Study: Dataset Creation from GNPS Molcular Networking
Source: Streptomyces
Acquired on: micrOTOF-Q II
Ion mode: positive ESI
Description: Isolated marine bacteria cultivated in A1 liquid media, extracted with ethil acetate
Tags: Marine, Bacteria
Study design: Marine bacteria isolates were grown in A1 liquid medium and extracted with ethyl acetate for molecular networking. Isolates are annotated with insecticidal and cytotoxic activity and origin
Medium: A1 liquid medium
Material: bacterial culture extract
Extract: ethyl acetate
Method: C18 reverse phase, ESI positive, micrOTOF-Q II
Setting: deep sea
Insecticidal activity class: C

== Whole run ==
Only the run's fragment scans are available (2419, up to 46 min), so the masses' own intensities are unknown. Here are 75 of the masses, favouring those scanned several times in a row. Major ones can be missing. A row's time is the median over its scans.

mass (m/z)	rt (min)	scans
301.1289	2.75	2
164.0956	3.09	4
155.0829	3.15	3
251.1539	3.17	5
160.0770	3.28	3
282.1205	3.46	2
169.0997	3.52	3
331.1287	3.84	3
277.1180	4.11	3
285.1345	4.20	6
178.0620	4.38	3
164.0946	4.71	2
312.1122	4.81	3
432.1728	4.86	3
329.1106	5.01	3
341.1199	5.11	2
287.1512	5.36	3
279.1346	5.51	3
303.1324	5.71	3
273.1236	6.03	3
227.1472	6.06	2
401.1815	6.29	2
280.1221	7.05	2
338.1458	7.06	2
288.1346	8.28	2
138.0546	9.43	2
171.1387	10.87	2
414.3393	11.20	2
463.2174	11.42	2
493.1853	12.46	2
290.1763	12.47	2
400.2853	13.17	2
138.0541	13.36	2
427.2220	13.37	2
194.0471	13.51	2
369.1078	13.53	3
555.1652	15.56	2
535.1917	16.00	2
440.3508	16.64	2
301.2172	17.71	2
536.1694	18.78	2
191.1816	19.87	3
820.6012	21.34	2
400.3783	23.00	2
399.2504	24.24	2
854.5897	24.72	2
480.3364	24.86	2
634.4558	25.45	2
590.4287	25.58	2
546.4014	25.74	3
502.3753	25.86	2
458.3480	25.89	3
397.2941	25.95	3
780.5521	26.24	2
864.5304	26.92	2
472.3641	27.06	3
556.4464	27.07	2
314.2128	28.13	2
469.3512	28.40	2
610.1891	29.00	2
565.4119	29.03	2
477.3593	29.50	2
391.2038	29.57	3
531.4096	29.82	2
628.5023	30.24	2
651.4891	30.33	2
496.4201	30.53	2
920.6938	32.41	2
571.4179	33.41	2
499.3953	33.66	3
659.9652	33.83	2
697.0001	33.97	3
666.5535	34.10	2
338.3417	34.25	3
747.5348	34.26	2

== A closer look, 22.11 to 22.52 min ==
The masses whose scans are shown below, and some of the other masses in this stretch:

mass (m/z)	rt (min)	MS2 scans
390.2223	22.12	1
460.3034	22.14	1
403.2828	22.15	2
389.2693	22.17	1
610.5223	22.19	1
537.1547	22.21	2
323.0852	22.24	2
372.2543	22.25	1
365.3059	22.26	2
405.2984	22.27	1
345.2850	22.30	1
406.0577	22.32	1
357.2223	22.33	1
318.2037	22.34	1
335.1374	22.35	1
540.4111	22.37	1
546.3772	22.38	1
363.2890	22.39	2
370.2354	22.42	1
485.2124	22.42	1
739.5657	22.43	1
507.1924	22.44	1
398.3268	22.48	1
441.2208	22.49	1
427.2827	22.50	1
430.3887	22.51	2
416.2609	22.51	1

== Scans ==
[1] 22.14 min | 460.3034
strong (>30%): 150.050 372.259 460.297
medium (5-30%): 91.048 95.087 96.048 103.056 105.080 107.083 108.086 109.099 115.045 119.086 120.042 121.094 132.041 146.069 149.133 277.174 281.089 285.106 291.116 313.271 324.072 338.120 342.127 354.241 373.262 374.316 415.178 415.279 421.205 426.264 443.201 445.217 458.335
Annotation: Precursor loses CH3NO to 415.279. By mass alone: 149.133 C11H17+.

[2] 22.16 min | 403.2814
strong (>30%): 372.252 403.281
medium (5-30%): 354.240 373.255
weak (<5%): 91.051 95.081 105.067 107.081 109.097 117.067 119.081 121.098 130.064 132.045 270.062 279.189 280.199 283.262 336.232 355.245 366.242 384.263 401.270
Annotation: Formula candidates: C20H39N2O6+, score 0.23.

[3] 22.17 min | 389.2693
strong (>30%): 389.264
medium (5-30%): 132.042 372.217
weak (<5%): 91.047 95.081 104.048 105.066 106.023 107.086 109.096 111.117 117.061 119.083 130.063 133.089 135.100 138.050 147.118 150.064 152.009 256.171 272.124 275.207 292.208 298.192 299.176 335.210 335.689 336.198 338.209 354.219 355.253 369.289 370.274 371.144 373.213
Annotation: By mass alone: 135.100 C6H15O3+, 111.117 C8H15+, 107.086 C8H11+.

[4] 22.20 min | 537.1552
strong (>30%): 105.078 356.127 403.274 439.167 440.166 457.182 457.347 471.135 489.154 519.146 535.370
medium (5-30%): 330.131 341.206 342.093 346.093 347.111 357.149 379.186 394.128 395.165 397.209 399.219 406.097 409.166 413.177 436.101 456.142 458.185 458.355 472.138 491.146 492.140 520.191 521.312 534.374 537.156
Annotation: Precursor loses H2O to 519.146, CH2O2 to 491.146, HPO3 to 457.182.

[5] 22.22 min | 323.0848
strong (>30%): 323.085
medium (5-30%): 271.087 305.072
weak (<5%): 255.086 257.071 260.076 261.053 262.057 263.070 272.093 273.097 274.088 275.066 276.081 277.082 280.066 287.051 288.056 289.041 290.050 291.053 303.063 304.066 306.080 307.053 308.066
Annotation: Ion C18H15N2O2S+, likely [M+H]+ of C18H14N2O2S; structure open.
Assigned peaks:
274.088 C18H12NO2+ loss of H3NS
275.066 C17H11N2S+ loss of CH4O2
289.041 C17H9N2OS+
305.072 C18H13N2OS+ loss of H2O
307.053 C17H11N2O2S+ loss of CH4
323.085 C18H15N2O2S+ (precursor)

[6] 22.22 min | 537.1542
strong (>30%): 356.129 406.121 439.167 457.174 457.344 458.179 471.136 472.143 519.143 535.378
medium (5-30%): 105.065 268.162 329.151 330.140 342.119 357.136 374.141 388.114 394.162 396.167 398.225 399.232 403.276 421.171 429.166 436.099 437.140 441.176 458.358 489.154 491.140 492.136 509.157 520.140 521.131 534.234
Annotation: Precursor loses H2O to 519.143, CO to 509.157. Formula candidates: C24H29N2O10S+, score 0.24.

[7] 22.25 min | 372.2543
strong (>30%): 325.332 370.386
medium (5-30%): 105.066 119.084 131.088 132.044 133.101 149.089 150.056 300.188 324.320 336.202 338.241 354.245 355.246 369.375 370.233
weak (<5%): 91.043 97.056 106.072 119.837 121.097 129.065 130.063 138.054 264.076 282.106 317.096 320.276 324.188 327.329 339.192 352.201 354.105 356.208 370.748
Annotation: Tentative composition C23H34NO3+. Much of the strong signal is not assigned to this ion.

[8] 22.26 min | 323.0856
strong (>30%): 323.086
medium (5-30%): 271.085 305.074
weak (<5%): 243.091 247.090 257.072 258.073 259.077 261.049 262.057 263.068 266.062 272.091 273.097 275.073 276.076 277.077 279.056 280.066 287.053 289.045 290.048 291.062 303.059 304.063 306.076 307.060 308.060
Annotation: Ion C18H15N2O2S+, likely [M+H]+ of C18H14N2O2S; structure open.
Assigned peaks:
261.049 C16H9N2S+ loss of C2H6O2
266.062 C16H12NOS+ loss of C2H3NO
271.085 C18H11N2O+
277.077 C17H13N2S+ loss of CH2O2
279.056 C16H11N2OS+ loss of C2H4O
289.045 C17H9N2OS+
305.074 C18H13N2OS+ loss of H2O
323.086 C18H15N2O2S+ (precursor)

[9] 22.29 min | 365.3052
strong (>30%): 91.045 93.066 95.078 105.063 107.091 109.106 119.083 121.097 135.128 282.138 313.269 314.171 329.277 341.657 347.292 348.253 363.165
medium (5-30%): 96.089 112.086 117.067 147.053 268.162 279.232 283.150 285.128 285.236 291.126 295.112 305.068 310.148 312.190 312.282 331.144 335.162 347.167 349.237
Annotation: Tentative composition C23H41O3+. Much of the strong signal is not assigned to this ion.

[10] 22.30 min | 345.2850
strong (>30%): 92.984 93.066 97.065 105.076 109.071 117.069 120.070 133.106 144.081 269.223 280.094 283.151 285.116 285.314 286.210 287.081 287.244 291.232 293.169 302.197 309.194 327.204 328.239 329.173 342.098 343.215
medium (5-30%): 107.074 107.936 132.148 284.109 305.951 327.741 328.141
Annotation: Precursor loses C3H9N to 286.210. By mass alone: 132.148 C6H18N3+.

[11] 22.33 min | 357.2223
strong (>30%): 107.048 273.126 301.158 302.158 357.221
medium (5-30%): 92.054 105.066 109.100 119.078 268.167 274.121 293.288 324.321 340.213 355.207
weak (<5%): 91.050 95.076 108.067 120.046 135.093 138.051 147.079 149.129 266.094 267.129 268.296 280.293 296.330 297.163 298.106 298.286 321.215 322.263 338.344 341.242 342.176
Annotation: Precursor loses C4H8 to 301.158. Formula candidates: C18H33N2O3S+, score 0.09.

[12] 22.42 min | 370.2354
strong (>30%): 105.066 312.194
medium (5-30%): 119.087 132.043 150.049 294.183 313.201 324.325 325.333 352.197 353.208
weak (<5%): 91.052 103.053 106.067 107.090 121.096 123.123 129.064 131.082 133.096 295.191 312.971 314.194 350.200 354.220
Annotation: Formula candidates: C18H32N3O5+, score 0.39.

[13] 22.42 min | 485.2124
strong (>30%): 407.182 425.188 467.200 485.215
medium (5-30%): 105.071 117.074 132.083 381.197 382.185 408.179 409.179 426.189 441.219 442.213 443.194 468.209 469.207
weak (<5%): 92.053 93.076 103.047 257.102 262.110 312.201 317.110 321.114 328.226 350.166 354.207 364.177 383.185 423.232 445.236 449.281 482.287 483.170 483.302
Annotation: Tentative composition C25H34NaO8+.
Assigned peaks:
105.071 C8H9+
425.188 C23H30NaO6+ loss of C2H4O2
441.219 C24H34NaO6+ loss of CO2
467.200 C25H32NaO7+ loss of H2O
485.215 C25H34NaO8+ (precursor)

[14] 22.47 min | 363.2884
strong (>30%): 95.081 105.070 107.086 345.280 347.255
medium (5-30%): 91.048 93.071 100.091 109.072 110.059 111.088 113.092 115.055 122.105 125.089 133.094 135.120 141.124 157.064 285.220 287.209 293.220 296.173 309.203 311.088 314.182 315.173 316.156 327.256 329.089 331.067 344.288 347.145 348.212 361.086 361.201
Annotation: Tentative composition C23H39O3+. Much of the strong signal is not assigned to this ion.

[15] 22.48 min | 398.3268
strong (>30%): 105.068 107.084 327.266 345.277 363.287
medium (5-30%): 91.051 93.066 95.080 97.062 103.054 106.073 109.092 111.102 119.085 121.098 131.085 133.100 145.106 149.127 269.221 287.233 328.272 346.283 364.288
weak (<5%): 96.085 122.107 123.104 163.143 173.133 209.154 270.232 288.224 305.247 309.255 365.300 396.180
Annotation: Tentative composition C23H44NO4+.
Assigned peaks:
103.054 C8H7+
105.068 C8H9+
107.084 C8H11+
119.085 C9H11+
131.085 C10H11+
133.100 C10H13+
209.154 C13H21O2+
287.233 C20H31O+
305.247 C20H33O2+
327.266 C23H35O+
345.277 C23H37O2+ loss of 2 H2O + NH3
363.287 C23H39O3+ loss of H2O + NH3

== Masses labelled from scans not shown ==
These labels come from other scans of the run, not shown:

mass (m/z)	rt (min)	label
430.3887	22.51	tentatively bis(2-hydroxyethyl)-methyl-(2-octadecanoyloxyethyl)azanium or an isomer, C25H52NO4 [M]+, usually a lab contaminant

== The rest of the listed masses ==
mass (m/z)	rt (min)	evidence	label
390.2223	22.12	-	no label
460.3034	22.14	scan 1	no label
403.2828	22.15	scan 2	no label
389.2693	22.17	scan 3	no label
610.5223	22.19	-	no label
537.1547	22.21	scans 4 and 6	no label
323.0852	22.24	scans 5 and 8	probably C18H14N2O2S [M+H]+
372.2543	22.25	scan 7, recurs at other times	tentatively C23H34NO3+ (the spectrum may be mixed) (perhaps background, or a peak's tail)
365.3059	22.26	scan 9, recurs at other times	tentatively C23H41O3+ (the spectrum may be mixed) (perhaps background, or a peak's tail)
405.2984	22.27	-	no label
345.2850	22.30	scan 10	no label
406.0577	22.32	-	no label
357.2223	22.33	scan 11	no label
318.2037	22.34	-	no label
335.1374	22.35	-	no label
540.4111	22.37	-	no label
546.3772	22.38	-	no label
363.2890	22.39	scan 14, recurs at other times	tentatively C23H39O3+ (the spectrum may be mixed) (perhaps background, or a peak's tail)
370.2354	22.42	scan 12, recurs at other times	no label (perhaps background, or a peak's tail)
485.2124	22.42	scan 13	tentatively C25H34NaO8+
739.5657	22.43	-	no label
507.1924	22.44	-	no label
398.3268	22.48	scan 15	tentatively C23H44NO4+
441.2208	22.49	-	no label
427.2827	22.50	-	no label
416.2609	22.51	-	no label